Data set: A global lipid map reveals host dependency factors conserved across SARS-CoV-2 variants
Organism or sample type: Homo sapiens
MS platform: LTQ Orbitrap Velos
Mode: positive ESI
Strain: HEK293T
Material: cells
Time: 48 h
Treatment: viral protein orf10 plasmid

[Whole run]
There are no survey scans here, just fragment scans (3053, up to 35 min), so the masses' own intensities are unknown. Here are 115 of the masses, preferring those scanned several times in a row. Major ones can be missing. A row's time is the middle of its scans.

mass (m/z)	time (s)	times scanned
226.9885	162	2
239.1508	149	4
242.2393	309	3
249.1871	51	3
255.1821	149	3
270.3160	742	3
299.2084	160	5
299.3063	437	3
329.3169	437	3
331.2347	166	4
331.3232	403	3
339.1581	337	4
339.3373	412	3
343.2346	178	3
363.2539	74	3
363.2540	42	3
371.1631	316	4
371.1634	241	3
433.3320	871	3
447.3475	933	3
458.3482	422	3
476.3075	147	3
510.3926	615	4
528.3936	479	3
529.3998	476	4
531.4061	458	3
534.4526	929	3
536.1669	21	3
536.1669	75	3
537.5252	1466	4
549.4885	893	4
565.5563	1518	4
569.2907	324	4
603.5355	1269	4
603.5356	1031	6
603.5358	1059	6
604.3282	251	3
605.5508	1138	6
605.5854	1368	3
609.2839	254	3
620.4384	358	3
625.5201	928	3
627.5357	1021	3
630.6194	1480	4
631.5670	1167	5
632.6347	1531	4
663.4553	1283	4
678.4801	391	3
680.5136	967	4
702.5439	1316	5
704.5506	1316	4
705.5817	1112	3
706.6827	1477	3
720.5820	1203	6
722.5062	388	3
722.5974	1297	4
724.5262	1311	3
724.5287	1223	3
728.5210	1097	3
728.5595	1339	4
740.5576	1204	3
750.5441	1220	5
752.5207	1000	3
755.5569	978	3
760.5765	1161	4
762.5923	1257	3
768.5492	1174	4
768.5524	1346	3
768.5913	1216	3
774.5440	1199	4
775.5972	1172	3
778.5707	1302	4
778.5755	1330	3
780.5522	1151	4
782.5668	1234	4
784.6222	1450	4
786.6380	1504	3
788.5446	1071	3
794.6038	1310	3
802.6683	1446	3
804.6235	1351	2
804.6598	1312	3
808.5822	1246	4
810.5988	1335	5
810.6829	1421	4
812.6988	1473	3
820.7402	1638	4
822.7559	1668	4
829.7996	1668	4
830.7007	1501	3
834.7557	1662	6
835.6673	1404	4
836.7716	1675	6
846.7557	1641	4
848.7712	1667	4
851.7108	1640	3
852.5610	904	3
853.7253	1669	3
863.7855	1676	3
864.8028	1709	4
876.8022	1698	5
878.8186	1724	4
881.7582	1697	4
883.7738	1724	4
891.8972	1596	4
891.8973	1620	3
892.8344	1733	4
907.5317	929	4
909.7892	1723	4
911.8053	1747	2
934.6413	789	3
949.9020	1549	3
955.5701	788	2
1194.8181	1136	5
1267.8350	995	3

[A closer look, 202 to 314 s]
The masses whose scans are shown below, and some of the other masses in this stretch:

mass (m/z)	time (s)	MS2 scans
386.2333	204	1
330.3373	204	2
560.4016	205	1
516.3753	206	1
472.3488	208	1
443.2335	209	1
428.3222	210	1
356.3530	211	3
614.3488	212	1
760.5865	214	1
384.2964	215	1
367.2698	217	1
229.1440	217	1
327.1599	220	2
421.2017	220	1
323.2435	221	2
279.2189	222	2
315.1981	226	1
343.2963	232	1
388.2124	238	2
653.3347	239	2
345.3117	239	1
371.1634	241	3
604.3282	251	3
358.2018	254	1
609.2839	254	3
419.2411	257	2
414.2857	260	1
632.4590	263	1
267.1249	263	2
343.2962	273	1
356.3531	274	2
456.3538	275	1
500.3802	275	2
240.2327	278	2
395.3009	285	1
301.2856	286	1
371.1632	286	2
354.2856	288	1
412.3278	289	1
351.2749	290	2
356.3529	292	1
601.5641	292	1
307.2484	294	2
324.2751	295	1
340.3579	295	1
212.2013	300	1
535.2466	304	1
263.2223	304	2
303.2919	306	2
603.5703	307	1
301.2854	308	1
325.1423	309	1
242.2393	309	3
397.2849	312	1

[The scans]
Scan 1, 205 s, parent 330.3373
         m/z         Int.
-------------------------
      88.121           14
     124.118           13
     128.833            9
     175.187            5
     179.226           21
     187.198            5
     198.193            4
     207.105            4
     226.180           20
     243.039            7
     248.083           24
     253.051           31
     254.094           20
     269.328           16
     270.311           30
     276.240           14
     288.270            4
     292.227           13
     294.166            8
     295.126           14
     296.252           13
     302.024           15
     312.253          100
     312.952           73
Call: Tentative composition C20H44NO2+. Much of the strong signal is not assigned to this ion.

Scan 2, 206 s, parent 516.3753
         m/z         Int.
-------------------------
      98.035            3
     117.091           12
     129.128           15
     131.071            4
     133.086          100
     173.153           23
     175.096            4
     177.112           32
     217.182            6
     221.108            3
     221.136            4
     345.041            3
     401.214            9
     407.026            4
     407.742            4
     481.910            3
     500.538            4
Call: [M+NH4]+ of C24H50O10; best candidate, uncertain: CCCCCCOCCOCCOCCOCCOCCOCCOCCOCCOCCO. Likely class: Organooxygen compounds.
Ranked candidates for C24H50O10 [M+NH4]+:
  0.61 CCCCCCOCCOCCOCCOCCOCCOCCOCCOCCOCCO
  0.03 CCC(C)CCOCCOCCOCCOCCOCCOCCOCCOCCOCCO (in silico)
  0.36 not listed
Peaks:
  117.091 C6H13O2+
  129.128 C8H17O+
  131.071 C6H11O3+
  133.086 C6H13O3+
  173.153 C10H21O2+
  177.112 C8H17O4+

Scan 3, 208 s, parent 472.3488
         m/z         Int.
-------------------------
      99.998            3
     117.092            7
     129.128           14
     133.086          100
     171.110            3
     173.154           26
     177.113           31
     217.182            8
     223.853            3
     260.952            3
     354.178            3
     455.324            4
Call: [M+NH4]+ of C22H46O9; best candidate, uncertain: CCCCCCOCCOCCOCCOCCOCCOCCOCCOCCO.
Ranked candidates for C22H46O9 [M+NH4]+:
  0.64 CCCCCCOCCOCCOCCOCCOCCOCCOCCOCCO
  0.08 CCC(C)CCOCCOCCOCCOCCOCCOCCOCCOCCO
  0.28 not listed
Peaks:
  117.092 C6H13O2+
  129.128 C8H17O+
  133.086 C6H13O3+
  173.154 C10H21O2+
  177.113 C8H17O4+

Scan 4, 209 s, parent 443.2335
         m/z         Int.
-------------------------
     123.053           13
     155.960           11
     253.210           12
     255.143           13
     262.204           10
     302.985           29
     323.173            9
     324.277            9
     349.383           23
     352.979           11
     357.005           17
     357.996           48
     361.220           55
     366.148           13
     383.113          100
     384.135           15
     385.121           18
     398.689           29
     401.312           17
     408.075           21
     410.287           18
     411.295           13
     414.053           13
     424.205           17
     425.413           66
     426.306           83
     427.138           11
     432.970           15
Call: Tentative composition C28H31N2O3+. Much of the strong signal is not assigned to this ion.

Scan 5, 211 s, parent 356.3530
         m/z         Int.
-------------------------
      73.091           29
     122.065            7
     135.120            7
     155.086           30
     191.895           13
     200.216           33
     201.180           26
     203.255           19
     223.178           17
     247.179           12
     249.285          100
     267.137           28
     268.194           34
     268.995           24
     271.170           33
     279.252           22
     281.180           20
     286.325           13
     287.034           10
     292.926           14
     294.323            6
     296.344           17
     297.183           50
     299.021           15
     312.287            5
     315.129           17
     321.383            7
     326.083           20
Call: Tentative composition C22H46NO2+. Much of the strong signal is not assigned to this ion.

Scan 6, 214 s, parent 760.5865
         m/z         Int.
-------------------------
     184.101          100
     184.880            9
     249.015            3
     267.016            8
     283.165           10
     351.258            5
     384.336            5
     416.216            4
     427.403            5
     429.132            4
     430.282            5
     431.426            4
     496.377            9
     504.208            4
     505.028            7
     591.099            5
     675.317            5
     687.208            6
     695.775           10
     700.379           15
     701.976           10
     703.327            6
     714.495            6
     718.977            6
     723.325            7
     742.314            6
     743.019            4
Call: Tentative composition C42H83NO8P+. Likely class: Glycerophospholipids.
Peaks:
  496.377 C25H55NO6P+

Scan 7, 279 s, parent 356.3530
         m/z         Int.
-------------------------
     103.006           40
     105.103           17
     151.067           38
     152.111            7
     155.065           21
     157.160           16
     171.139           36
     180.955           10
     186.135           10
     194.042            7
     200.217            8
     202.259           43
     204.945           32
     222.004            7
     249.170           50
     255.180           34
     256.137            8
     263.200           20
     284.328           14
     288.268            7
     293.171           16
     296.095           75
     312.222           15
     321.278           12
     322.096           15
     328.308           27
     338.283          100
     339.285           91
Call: Tentative composition C22H46NO2+. Much of the strong signal is not assigned to this ion.

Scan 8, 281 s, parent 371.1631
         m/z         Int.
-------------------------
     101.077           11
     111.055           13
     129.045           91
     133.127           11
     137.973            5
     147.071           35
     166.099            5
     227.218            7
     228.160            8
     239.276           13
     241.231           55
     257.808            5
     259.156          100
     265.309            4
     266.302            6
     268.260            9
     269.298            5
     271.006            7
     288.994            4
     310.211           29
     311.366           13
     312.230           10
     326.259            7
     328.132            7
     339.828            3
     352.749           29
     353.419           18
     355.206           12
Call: Small ions: 129.045 C8H5N2+, 111.055 C5H7N2O+.

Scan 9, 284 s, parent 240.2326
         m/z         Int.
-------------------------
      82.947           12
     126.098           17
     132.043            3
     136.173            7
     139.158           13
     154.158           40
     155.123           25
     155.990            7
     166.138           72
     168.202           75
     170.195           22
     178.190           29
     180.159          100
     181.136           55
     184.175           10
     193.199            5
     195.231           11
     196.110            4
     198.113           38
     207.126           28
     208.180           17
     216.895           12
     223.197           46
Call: Tentative composition C15H30NO+. A better scan would help confirm this. Much of the strong signal is not assigned to this ion.

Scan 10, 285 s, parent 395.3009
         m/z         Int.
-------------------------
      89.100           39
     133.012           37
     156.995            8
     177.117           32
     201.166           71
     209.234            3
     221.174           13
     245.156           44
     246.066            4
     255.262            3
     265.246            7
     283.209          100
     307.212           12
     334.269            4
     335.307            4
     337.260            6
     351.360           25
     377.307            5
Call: Tentative composition C20H43O7+. A better scan would help confirm this. Much of the strong signal is not assigned to this ion.

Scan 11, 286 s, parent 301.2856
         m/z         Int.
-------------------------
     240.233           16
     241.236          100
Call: Tentative composition C17H37N2O2+. Much of the strong signal is not assigned to this ion.

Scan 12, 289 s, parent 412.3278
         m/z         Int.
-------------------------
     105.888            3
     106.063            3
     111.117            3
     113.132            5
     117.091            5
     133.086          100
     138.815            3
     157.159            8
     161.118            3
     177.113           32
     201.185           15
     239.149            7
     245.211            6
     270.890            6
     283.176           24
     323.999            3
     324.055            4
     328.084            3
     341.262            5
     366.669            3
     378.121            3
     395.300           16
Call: [M+NH4]+ of C20H42O7; best candidate, uncertain: CCCCCCCCOCCOCCOCCOCCOCCOCCO.
Ranked candidates for C20H42O7 [M+NH4]+:
  0.53 CCCCCCCCOCCOCCOCCOCCOCCOCCO
  0.47 not listed
Peaks:
  113.132 C8H17+
  117.091 C6H13O2+
  133.086 C6H13O3+
  157.159 C10H21O+
  177.113 C8H17O4+
  201.185 C12H25O2+
  239.149 C10H23O6+
  283.176 C12H27O7+
  395.300 C20H43O7+

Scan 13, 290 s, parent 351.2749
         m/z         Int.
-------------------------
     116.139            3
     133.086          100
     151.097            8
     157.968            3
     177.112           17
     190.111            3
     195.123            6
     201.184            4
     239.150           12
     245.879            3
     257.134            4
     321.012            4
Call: [M+H]+ of C18H38O6; best candidate, uncertain: 3,6,9,12,15-Pentaoxatricosan-1-ol, CCCCCCCCOCCOCCOCCOCCOCCO. Likely class: Organooxygen compounds.
Ranked candidates for C18H38O6 [M+H]+:
  0.70 3,6,9,12,15-Pentaoxatricosan-1-ol, CCCCCCCCOCCOCCOCCOCCOCCO
  0.30 not listed
Peaks:
  133.086 C6H13O3+
  151.097 C6H15O4+
  177.112 C8H17O4+
  195.123 C8H19O5+
  239.150 C10H23O6+

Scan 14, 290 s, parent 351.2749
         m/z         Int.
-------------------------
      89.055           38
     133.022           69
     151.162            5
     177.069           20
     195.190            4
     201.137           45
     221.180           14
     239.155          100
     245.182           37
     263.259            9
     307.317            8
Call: Ion formula C18H39O6+; adduct and structure open. A better scan would help confirm this. Much of the strong signal is not assigned to this ion.

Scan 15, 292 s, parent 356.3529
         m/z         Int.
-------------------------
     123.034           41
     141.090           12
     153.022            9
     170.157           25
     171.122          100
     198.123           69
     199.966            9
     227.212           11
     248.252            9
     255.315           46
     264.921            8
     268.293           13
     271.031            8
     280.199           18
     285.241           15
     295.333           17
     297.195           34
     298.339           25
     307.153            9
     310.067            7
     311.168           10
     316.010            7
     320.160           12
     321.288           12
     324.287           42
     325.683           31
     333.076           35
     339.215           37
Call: Tentative composition C22H46NO2+. Much of the strong signal is not assigned to this ion.

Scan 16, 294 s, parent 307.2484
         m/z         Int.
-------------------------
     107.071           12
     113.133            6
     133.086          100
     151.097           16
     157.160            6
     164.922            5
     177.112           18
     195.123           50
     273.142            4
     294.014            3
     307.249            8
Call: Likely CCCCCCCCOCCOCCOCCOCCO (C16H34O5, [M+H]+).
Ranked candidates for C16H34O5 [M+H]+:
  0.82 CCCCCCCCOCCOCCOCCOCCO
  0.18 not listed
Peaks:
  107.071 C4H11O3+ (piece *OCCOCCO)
  113.133 C8H17+ (piece *CCCCCCCC)
  133.086 C6H13O3+ (piece *CCOCCOCCO)
  151.097 C6H15O4+ (piece *OCCOCCOCCO)
  157.160 C10H21O+ (piece *CCOCCCCCCCC)
  177.112 C8H17O4+ (piece *CCOCCOCCOCCO)
  195.123 C8H19O5+ (piece *OCCOCCOCCOCCO)
  307.249 C16H35O5+ (precursor)

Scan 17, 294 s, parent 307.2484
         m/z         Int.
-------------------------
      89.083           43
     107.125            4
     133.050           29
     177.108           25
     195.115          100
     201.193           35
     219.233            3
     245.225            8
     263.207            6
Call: Ion formula C16H35O5+; adduct and structure open. A better scan would help confirm this. Much of the strong signal is not assigned to this ion.

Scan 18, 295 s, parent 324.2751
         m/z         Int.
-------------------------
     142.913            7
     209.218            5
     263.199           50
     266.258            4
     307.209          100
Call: Ion formula C16H38NO5+; adduct and structure open. This ion alone may not settle the call. Much of the strong signal is not assigned to this ion.

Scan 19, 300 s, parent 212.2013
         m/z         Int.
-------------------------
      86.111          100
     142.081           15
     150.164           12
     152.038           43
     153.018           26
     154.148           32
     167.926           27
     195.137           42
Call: Tentative composition C13H26NO+. Much of the strong signal is not assigned to this ion.

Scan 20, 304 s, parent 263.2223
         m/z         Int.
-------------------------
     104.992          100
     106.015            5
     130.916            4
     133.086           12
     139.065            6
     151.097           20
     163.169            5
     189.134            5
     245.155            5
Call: Ion formula C14H31O4+; adduct and structure open. A better scan would help confirm this. Much of the strong signal is not assigned to this ion.

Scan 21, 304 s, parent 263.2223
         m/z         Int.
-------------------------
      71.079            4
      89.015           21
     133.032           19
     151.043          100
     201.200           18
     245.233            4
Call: Ion formula C14H31O4+; adduct and structure open. A better scan would help confirm this. Much of the strong signal is not assigned to this ion.

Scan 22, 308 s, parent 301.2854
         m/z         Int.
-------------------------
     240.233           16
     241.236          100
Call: C17H37N2O2+; most likely C17H36N2O2 as [M+H]+. No structure assigned. Much of the strong signal is not assigned to this ion.

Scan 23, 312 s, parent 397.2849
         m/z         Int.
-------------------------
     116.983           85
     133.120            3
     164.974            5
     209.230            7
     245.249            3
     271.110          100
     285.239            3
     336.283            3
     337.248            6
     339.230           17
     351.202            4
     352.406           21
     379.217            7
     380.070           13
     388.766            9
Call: Tentative composition C25H37N2O2+. A better scan would help confirm this. Much of the strong signal is not assigned to this ion.

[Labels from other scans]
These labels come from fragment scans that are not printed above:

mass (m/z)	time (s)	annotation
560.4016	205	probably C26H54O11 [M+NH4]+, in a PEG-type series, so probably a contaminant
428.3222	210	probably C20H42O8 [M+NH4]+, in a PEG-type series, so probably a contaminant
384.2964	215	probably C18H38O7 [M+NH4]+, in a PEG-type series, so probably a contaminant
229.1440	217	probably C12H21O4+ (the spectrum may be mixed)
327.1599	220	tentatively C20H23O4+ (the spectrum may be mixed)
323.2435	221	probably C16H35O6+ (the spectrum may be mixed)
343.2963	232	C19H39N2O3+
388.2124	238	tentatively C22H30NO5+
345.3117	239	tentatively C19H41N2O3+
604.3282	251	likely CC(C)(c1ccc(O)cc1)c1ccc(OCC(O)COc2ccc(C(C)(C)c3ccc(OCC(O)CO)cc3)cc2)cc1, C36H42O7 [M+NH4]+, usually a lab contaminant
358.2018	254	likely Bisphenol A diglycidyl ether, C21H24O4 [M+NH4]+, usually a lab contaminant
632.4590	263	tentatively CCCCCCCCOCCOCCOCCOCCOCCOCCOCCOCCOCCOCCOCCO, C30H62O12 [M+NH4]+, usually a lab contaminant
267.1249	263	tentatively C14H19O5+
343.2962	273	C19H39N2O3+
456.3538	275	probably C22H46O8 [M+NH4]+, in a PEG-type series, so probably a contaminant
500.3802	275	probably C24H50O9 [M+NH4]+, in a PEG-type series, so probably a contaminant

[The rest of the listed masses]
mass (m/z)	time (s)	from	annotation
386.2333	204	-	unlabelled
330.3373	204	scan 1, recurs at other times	tentatively C20H44NO2+ (the spectrum may be mixed) (perhaps background, or a peak's tail)
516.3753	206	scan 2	tentatively CCCCCCOCCOCCOCCOCCOCCOCCOCCOCCOCCO, C24H50O10 [M+NH4]+, usually a lab contaminant
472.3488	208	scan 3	tentatively CCCCCCOCCOCCOCCOCCOCCOCCOCCOCCO, C22H46O9 [M+NH4]+, usually a lab contaminant
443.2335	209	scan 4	tentatively C28H31N2O3+ (the spectrum may be mixed)
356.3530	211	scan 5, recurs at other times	tentatively C22H46NO2+ (the spectrum may be mixed) (perhaps background, or a peak's tail)
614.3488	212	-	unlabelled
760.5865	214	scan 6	tentatively C42H83NO8P+
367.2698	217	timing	probably [M+H]+ of the molecule that gives 384.2964 (C18H38O7), in a PEG-type series, so probably a contaminant
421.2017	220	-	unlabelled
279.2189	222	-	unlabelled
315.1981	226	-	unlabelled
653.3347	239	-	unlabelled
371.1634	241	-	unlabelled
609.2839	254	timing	probably [M+Na]+ of the molecule that gives 604.3282 (C36H42O7), usually a lab contaminant
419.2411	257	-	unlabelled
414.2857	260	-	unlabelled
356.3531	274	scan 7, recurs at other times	tentatively C22H46NO2+ (the spectrum may be mixed) (perhaps background, or a peak's tail)
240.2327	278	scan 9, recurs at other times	tentatively C15H30NO+ (the spectrum may be mixed) (perhaps background, or a peak's tail)
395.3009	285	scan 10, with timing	probably [M+H]+ of the molecule that gives 412.3278 (tentatively CCCCCCCCOCCOCCOCCOCCOCCOCCO), usually a lab contaminant
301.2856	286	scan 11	tentatively C17H37N2O2+ (the spectrum may be mixed)
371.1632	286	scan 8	unlabelled
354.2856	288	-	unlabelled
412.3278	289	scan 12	tentatively CCCCCCCCOCCOCCOCCOCCOCCOCCO, C20H42O7 [M+NH4]+, usually a lab contaminant
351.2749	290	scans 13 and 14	tentatively 3,6,9,12,15-Pentaoxatricosan-1-ol, C18H38O6 [M+H]+, usually a lab contaminant
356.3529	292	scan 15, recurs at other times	tentatively C22H46NO2+ (the spectrum may be mixed) (perhaps background, or a peak's tail)
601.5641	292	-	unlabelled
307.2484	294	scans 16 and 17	likely CCCCCCCCOCCOCCOCCOCCO, C16H34O5 [M+H]+, usually a lab contaminant
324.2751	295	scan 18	probably C16H38NO5+ (the spectrum may be mixed)
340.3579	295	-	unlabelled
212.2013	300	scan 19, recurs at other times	tentatively C13H26NO+ (the spectrum may be mixed) (perhaps background, or a peak's tail)
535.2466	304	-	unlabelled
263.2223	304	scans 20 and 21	probably C14H31O4+ (the spectrum may be mixed)
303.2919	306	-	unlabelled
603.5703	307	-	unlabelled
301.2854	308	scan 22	probably C17H36N2O2 [M+H]+ (the spectrum may be mixed)
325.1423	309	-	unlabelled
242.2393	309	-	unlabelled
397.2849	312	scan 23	tentatively C25H37N2O2+ (the spectrum may be mixed)

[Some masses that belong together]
- At 215 s, 2 masses probably come from one molecule, C18H38O7, in a PEG-type series, so probably a contaminant: 384.2964 [M+NH4]+ and 367.2698 [M+H]+.
- At 251 s, 2 masses probably come from one molecule, likely CC(C)(c1ccc(O)cc1)c1ccc(OCC(O)COc2ccc(C(C)(C)c3ccc(OCC(O)CO)cc3)cc2)cc1 (C36H42O7), usually a lab contaminant: 604.3282 [M+NH4]+ and 609.2839 [M+Na]+.
- At 289 s, 2 masses probably come from one molecule, tentatively CCCCCCCCOCCOCCOCCOCCOCCOCCO (C20H42O7), usually a lab contaminant: 412.3278 [M+NH4]+ and 395.3009 [M+H]+.